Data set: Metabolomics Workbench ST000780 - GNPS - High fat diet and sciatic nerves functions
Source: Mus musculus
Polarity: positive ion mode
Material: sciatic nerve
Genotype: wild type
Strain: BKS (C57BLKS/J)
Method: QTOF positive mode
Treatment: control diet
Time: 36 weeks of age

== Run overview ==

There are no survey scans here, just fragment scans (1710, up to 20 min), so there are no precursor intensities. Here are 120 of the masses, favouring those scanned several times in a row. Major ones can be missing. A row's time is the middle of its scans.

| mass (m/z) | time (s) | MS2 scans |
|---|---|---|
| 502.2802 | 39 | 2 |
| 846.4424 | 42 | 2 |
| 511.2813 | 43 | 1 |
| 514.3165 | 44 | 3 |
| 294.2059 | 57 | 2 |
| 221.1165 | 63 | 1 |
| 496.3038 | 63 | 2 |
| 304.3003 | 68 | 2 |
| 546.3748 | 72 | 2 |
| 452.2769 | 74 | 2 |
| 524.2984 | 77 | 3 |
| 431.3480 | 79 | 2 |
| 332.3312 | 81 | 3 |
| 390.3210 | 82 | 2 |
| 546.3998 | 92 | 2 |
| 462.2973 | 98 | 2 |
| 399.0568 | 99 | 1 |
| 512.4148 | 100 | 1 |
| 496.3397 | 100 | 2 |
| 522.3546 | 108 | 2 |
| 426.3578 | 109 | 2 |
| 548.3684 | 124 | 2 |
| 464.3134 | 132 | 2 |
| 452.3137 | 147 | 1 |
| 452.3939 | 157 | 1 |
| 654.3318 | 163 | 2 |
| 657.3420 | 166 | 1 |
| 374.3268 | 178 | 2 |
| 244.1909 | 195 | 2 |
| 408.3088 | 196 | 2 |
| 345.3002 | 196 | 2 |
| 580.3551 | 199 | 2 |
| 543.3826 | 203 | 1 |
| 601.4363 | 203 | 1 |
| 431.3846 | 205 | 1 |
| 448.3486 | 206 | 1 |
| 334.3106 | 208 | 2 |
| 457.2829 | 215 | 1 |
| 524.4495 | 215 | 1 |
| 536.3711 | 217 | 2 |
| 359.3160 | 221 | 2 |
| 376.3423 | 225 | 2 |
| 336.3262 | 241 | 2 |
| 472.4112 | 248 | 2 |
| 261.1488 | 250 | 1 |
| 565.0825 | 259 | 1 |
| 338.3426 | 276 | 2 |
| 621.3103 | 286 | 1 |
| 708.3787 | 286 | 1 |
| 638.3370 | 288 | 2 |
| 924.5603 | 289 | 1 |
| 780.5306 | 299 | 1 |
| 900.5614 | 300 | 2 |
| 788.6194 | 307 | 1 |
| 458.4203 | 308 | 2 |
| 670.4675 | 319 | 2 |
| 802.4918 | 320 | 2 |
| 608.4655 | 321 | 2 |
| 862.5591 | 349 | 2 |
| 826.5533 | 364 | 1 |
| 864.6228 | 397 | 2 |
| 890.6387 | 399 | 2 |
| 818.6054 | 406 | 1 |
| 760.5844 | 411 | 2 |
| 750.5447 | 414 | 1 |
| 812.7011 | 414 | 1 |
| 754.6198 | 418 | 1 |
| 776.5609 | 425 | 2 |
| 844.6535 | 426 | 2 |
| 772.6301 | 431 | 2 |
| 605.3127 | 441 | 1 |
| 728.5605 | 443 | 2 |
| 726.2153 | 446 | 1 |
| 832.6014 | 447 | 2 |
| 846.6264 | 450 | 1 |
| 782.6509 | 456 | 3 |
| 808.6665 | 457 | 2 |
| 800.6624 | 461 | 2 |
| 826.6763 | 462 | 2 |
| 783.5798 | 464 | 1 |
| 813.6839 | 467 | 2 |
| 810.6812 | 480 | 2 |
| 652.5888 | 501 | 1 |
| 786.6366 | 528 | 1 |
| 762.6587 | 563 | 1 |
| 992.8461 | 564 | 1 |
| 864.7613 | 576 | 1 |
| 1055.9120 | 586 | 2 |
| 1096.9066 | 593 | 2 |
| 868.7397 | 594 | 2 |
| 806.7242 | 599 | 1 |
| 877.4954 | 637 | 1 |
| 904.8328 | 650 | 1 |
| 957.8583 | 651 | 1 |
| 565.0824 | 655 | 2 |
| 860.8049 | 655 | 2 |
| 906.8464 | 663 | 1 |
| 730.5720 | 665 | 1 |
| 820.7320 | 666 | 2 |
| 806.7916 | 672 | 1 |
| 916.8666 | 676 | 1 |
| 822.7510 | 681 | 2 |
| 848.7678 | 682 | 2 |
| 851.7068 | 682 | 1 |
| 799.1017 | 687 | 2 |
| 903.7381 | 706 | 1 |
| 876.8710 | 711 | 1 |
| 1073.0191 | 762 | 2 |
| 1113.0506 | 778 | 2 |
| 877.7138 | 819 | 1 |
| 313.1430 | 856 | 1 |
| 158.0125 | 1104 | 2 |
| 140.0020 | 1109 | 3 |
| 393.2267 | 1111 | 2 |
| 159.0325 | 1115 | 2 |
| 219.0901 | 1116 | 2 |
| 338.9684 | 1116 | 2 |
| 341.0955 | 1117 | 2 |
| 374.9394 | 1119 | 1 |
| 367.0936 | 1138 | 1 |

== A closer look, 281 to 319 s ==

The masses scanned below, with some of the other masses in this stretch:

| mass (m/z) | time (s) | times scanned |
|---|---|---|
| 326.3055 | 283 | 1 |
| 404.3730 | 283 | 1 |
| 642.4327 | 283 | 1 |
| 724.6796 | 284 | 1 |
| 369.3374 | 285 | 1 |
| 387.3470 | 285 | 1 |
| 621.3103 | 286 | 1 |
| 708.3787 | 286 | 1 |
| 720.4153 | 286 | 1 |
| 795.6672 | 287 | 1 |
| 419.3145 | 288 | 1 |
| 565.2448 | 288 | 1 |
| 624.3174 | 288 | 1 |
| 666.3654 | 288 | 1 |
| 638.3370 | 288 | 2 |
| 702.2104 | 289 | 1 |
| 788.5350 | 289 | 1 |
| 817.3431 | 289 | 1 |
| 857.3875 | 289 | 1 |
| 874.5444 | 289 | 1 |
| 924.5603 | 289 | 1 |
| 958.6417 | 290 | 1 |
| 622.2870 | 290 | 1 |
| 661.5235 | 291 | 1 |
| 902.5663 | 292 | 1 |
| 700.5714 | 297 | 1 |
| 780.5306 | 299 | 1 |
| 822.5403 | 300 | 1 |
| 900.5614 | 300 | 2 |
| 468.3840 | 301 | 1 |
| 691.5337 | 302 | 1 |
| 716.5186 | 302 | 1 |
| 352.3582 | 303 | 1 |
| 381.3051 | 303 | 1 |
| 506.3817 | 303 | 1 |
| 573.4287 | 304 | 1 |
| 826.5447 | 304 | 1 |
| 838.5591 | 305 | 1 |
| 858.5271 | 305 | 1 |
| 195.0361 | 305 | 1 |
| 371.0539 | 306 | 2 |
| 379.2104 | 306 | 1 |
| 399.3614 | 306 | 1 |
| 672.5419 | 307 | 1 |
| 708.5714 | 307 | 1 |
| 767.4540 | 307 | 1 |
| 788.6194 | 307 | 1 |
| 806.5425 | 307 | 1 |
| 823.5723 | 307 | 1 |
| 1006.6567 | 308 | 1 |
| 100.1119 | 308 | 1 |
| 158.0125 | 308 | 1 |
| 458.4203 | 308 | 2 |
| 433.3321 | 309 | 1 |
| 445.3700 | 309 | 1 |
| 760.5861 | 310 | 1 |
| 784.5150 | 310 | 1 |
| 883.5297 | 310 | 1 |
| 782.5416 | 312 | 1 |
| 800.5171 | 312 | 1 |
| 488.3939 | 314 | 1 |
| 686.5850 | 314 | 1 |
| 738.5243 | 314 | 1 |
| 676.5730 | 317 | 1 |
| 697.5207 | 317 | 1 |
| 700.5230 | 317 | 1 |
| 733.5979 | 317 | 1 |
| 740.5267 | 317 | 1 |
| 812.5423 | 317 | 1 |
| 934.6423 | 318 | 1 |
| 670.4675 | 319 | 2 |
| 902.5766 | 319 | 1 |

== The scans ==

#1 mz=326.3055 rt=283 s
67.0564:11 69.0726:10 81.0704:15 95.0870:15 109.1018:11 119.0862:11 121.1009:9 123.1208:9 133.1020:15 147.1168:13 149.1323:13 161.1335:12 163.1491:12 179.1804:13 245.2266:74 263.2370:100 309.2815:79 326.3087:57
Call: Ion C20H40NO2+, likely [M+NH4]+ of C20H36O2; structure open. Likely class: Fatty Acyls.
Assigned peaks: 326.3087 C20H40NO2+ precursor; 309.2815 C20H37O2+ loss of NH3; 263.2370 C18H31O+; 245.2266 C18H29+; 179.1804 C13H23+ loss of C7H17NO2; 163.1491 C12H19+; 161.1335 C12H17+; 149.1323 C11H17+; 147.1168 C11H15+; 133.1020 C10H13+; 121.1009 C9H13+; 119.0862 C9H11+; 109.1018 C8H13+; 81.0704 C6H9+

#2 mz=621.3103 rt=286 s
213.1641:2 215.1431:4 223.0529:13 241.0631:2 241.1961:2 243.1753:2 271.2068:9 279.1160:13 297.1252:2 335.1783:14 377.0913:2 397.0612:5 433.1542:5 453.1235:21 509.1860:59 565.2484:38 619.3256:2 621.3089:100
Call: Ion C33H51O7P2+, likely [M+H]+ of C33H50O7P2; structure open. Likely class: Benzene and substituted derivatives.
Assigned peaks: 621.3089 C33H51O7P2+ precursor; 565.2484 C29H43O7P2+ loss of C4H8; 509.1860 C25H35O7P2+ loss of C8H16; 453.1235 C21H27O7P2+ loss of C12H24; 433.1542 C19H31O7P2+ loss of C14H20; 397.0612 C17H19O7P2+; 271.2068 C19H27O+; 223.0529 C11H12O3P+; 215.1431 C15H19O+

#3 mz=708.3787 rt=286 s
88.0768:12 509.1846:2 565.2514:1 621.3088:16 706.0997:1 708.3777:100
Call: Fragments with one fitting formula: 88.0768 C4H10NO+. Ranked ion formulas (unconfirmed): C33H58NO15+ 0.21. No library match.

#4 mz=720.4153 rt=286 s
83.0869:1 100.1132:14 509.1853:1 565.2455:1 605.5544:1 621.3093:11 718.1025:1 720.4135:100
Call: Fragments with one fitting formula: 100.1132 C6H14N+, 83.0869 C6H11+. Ranked ion formulas (unconfirmed): C35H62NO14+ 0.27. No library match.

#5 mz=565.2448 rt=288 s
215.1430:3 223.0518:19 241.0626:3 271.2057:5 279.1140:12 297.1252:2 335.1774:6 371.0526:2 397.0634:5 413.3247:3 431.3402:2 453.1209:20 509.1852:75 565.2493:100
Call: Ion formula probably C29H43O7P2+.
Assigned peaks: 565.2493 C29H43O7P2+ precursor; 509.1852 C25H35O7P2+ loss of C4H8; 453.1209 C21H27O7P2+ loss of C8H16; 397.0634 C17H19O7P2+ loss of C12H24; 271.2057 C19H27O+; 223.0518 C11H12O3P+

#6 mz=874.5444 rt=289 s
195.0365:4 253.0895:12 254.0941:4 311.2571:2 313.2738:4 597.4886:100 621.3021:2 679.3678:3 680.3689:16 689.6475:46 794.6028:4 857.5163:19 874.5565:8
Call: [M+NH4]+ of PI 36:5, C45H77O13P (rule-based lipid annotation).
Assigned peaks: 857.5163 C45H78O13P+ loss of NH3; 313.2738 C19H37O3+; 253.0895 C19H11N+•

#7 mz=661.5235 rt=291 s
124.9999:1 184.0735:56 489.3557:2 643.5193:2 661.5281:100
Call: SM 31:1;O2, C36H73N2O6P, [M+H]+; sphingomyelin by its class-specific fragments.
Assigned peaks: 661.5281 C36H74N2O6P+ precursor; 184.0735 C5H15NO4P+

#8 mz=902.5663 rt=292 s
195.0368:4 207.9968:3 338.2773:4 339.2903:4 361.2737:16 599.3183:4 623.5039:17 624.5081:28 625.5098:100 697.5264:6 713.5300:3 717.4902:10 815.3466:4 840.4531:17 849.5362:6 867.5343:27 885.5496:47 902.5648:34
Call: Ion formula probably C47H83NO13P+. The selected precursor is its M+2 isotope peak.

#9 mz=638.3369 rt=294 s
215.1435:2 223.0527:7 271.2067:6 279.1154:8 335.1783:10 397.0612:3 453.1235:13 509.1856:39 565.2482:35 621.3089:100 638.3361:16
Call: Appears at about the same time as scan 2, and together they fit one molecule, C33H50O7P2, as [M+H]+ there and [M+NH4]+ here. That would make the ion C33H54NO7P2+.
Assigned peaks: 638.3361 C33H54NO7P2+ precursor; 621.3089 C33H51O7P2+ loss of NH3; 565.2482 C29H43O7P2+ loss of C4H11N; 509.1856 C25H35O7P2+ loss of C8H19N; 453.1235 C21H27O7P2+ loss of C12H27N; 271.2067 C19H27O+; 223.0527 C11H12O3P+
Chance of each structure for C33H50O7P2 [M+NH4]+: CC(C)(C)c1ccc(OP2OCC3(CO2)COP(=O)(Oc2ccc(C(C)(C)C)cc2C(C)(C)C)OC3)c(C(C)(C)C)c1: 0.39; not listed: 0.61

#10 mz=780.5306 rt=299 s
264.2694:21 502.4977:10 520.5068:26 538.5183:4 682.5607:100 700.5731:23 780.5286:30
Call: Ion C40H78NO11S+, likely [M+H]+ of C40H77NO11S; structure open. Likely class: Sphingolipids.
Assigned peaks: 780.5286 C40H78NO11S+ precursor; 700.5731 C40H78NO8+ loss of SO3; 682.5607 C40H76NO7+ loss of H2O4S; 538.5183 C34H68NO3+; 520.5068 C34H66NO2+; 502.4977 C34H64NO+; 264.2694 C18H34N+

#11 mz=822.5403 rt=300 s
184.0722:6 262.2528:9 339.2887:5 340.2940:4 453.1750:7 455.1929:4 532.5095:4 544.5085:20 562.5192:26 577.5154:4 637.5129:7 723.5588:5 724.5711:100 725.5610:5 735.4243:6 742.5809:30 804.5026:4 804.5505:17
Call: Ion formula probably C42H80NO12S+.

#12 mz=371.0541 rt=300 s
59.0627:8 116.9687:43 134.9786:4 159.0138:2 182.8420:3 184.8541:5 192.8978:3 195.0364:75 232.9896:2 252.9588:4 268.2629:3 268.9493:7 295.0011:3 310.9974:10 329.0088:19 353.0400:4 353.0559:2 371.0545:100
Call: Likely metal adduct ion.

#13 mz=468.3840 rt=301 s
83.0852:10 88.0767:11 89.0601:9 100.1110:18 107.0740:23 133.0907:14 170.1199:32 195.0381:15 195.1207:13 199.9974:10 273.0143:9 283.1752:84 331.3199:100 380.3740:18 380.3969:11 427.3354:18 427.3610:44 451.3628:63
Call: Fragments with one fitting formula: 89.0601 C4H9O2+, 88.0767 C4H10NO+, 83.0852 C6H11+. No confident formula. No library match.

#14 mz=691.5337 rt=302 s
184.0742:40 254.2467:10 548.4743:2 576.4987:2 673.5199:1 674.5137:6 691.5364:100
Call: Ranked ion formulas (unconfirmed): C37H76N2O7P+ 0.53; C39H71N4O6+ 0.11. Top candidate: [M+H]+ of C37H75N2O7P. Under C37H76N2O7P+: fragments: 674.5137 C37H73NO7P+, 576.4987 C36H66NO4+, 254.2467 C16H32NO+, 184.0742 C5H15NO4P+. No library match.

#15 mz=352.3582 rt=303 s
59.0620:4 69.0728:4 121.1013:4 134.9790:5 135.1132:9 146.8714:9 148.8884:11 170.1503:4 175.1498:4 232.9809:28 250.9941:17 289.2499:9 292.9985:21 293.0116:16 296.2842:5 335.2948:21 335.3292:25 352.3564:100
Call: Ion formula probably C23H46NO+.

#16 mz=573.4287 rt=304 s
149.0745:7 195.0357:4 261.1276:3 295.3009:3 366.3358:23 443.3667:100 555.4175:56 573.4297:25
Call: Ion C31H61N2O5S+, likely [M+H]+ of C31H60N2O5S; structure open. Likely class: Fatty Acyls.
Assigned peaks: 573.4297 C31H61N2O5S+ precursor; 555.4175 C31H59N2O4S+ loss of H2O; 366.3358 C23H44NO2+; 149.0745 C5H13N2OS+
Chance of each structure for C31H60N2O5S [M+H]+: CCCCCCCCCCCCCCCCCCCC(=O)SCCNC(=O)CCNC(=O)C(O)C(C)(C)CO (in silico): 0.21; not listed: 0.79

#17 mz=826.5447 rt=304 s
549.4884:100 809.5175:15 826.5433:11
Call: Ion C41H81NO13P+, likely [M+NH4]+ of C41H77O13P; structure open. Likely class: Glycerophospholipids. This scan alone may not settle the call.
Assigned peaks: 826.5433 C41H81NO13P+ precursor; 809.5175 C41H78O13P+ loss of NH3; 549.4884 C35H65O4+

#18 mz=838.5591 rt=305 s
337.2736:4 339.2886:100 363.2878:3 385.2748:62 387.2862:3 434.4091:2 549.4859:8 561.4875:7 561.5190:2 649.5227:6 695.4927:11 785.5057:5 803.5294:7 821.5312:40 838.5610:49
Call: Ion formula probably C46H81NO10P+.
Assigned peaks: 838.5610 C46H81NO10P+ precursor; 821.5312 C46H78O10P+ loss of NH3; 803.5294 C46H76O9P+ loss of H2O + NH3; 695.4927 C43H67O7+; 561.4875 C36H65O4+; 549.4859 C35H65O4+; 339.2886 C21H39O3+; 337.2736 C21H37O3+

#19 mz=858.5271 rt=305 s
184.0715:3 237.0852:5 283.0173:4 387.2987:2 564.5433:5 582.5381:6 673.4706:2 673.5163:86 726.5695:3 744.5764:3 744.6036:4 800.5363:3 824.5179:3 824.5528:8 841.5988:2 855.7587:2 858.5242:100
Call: [M+H]+ of PS 42:9, C48H76NO10P (rule-based lipid annotation).
Assigned peaks: 858.5242 C48H77NO10P+ precursor; 283.0173 C15H8O4P+

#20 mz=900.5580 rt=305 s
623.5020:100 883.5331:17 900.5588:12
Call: Ion C47H83NO13P+, likely [M+NH4]+ of C47H79O13P; structure open. Likely class: Glycerophospholipids.
Assigned peaks: 900.5588 C47H83NO13P+ precursor; 883.5331 C47H80O13P+ loss of NH3

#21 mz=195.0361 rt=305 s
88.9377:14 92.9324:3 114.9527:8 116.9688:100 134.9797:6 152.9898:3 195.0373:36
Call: Likely inorganic or metal-containing ion.

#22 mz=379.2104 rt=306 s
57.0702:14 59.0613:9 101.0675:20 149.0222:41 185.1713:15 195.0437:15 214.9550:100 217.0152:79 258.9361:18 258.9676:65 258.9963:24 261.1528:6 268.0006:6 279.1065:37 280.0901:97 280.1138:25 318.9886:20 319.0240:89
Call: Fragments with one fitting formula: 59.0613 C2H7N2+, 57.0702 C4H9+. No confident formula. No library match.

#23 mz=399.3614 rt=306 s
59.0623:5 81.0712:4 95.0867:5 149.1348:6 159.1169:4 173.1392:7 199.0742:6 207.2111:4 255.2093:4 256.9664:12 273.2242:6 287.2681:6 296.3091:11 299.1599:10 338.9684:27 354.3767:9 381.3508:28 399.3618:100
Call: The ion is C28H47O+.

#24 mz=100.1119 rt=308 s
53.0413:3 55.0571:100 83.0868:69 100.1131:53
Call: Ion formula probably C6H14N+. This scan alone may not settle the call.

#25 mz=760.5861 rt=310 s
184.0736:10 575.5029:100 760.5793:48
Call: Ion formula probably C42H83NO8P+.
Assigned peaks: 760.5793 C42H83NO8P+ precursor; 575.5029 C37H67O4+; 184.0736 C5H15NO4P+

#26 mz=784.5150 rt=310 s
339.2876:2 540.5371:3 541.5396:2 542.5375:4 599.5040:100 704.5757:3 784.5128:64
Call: PS 36:4, C42H74NO10P, [M+H]+; phosphatidylserine by its class-specific fragments.
Assigned peaks: 784.5128 C42H75NO10P+ precursor; 599.5040 C39H67O4+ loss of C3H8NO6P

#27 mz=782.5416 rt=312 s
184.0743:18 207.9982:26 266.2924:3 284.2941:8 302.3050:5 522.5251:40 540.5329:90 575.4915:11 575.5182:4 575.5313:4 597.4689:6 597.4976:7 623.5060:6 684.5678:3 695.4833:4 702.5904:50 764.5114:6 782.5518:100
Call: Ion C40H80NO11S+, likely [M+H]+ of C40H79NO11S; structure open. Likely class: Sphingolipids.
Assigned peaks: 782.5518 C40H80NO11S+ precursor; 702.5904 C40H80NO8+ loss of SO3; 623.5060 C38H71O4S+; 575.4915 C33H67O7+; 540.5329 C34H70NO3+; 522.5251 C34H68NO2+; 302.3050 C18H40NO2+; 284.2941 C18H38NO+

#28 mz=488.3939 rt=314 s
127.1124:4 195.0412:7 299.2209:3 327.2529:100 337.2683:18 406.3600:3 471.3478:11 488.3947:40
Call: Ion formula probably C27H54NO6+.
Assigned peaks: 488.3947 C27H54NO6+ precursor; 327.2529 C19H35O4+ loss of C8H19NO2; 127.1124 C8H15O+

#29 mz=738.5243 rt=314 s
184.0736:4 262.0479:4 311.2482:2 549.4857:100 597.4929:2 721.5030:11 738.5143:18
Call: PG 32:1, C38H73O10P, [M+NH4]+; phosphatidylglycerol (or its isomer BMP) by its class-specific fragments.
Assigned peaks: 721.5030 C38H74O10P+ loss of NH3; 549.4857 C35H65O4+

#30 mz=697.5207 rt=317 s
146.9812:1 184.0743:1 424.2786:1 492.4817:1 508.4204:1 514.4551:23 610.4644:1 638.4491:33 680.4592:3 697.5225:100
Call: Lipid SM 32:1;O2 (C37H75N2O6P, [M+Na]+); chains and positions are not fixed.
Assigned peaks: 697.5225 C37H75N2NaO6P+ precursor; 638.4491 C34H66NNaO6P+ loss of C3H9N

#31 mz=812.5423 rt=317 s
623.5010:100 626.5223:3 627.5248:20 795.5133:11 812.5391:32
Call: PG 38:6, C44H75O10P, [M+NH4]+; phosphatidylglycerol (or its isomer BMP) by its class-specific fragments. Sum composition; the individual chains are not resolved.
Assigned peaks: 812.5391 C44H79NO10P+ precursor; 795.5133 C44H76O10P+ loss of NH3

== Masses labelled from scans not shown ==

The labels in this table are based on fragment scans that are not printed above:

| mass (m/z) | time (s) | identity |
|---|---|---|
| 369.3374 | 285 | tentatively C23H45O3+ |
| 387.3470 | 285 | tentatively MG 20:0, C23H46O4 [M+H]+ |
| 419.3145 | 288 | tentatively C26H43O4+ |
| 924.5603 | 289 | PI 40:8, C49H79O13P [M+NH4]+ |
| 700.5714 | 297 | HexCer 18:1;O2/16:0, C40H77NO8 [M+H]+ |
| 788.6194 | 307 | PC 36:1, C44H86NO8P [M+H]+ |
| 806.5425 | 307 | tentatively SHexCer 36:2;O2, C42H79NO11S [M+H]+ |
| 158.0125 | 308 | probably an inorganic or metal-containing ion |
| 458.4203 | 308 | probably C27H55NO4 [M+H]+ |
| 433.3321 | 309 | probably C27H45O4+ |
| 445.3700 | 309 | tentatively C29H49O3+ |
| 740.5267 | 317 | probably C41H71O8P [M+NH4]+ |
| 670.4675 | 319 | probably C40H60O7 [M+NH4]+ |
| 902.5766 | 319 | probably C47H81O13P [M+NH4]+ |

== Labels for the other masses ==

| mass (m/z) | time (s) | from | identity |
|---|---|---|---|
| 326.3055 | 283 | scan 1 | probably C20H36O2 [M+NH4]+ |
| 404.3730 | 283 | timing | probably [M+NH4]+ of the molecule that gives 387.3470 (tentatively MG 20:0) |
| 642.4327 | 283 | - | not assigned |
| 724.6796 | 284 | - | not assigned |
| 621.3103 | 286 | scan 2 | probably C33H50O7P2 [M+H]+ |
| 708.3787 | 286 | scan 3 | not assigned |
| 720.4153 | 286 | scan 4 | not assigned |
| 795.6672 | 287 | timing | probably [2M+Na]+ of the molecule that gives 387.3470 (tentatively MG 20:0) |
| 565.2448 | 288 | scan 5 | tentatively C29H43O7P2+ |
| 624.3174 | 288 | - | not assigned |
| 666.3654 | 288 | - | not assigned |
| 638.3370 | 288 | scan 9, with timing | probably [M+NH4]+ of the molecule that gives 621.3103 (C33H50O7P2) |
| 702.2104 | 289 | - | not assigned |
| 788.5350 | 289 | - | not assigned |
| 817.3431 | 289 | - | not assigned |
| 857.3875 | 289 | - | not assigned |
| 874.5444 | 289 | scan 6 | PI 36:5, C45H77O13P [M+NH4]+ |
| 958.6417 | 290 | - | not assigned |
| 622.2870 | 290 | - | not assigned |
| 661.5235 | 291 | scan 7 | SM 31:1;O2, C36H73N2O6P [M+H]+ |
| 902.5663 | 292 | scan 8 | perhaps an isotope peak of C47H83NO13P+ |
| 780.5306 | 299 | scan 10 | probably C40H77NO11S [M+H]+ |
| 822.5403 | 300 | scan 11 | tentatively C42H80NO12S+ |
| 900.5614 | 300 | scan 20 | probably C47H79O13P [M+NH4]+ |
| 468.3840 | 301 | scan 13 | not assigned |
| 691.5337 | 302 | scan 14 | not assigned |
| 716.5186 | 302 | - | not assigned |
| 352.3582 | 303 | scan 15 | tentatively C23H46NO+ |
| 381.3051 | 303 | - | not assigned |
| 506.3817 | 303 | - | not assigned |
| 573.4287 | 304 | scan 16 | probably C31H60N2O5S [M+H]+ |
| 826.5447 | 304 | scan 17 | probably C41H77O13P [M+NH4]+ |
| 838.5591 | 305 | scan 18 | tentatively C46H81NO10P+ |
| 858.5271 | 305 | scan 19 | PS 42:9, C48H76NO10P [M+H]+ |
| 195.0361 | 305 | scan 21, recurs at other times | probably an inorganic or metal-containing ion (perhaps background, or a peak's tail) |
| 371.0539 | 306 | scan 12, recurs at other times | probably a metal adduct ion (perhaps background, or a peak's tail) |
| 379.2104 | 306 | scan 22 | not assigned |
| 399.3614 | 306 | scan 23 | probably C28H47O+ |
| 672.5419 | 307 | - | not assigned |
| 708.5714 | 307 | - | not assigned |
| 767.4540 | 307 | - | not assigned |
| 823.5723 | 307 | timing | probably [M+NH4]+ of the molecule that gives 806.5425 (tentatively SHexCer 36:2;O2) |
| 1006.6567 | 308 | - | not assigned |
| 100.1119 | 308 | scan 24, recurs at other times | tentatively C6H14N+ (perhaps background, or a peak's tail) |
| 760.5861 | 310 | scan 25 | tentatively C42H83NO8P+ |
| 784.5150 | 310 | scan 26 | PS 36:4, C42H74NO10P [M+H]+ |
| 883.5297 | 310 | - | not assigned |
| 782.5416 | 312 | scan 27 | probably C40H79NO11S [M+H]+ |
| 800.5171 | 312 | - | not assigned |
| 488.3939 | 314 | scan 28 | tentatively C27H54NO6+ |
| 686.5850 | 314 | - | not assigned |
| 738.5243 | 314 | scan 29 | PG 32:1 or its isomer BMP, C38H73O10P [M+NH4]+ |
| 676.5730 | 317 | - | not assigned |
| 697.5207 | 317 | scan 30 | SM 32:1;O2, C37H75N2O6P [M+Na]+ |
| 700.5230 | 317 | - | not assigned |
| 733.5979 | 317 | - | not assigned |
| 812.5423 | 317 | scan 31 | PG 38:6 or its isomer BMP, C44H75O10P [M+NH4]+ |
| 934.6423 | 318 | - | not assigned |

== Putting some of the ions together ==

- At 285 s, 3 masses probably come from one molecule, tentatively MG 20:0 (C23H46O4): 387.3470 [M+H]+, 404.3730 [M+NH4]+ and 795.6672 [2M+Na]+.
- At 286 s, 2 masses probably come from one molecule, C33H50O7P2: 621.3103 [M+H]+ and 638.3370 [M+NH4]+.
- At 307 s, 2 masses probably come from one molecule, tentatively SHexCer 36:2;O2 (C42H79NO11S): 806.5425 [M+H]+ and 823.5723 [M+NH4]+.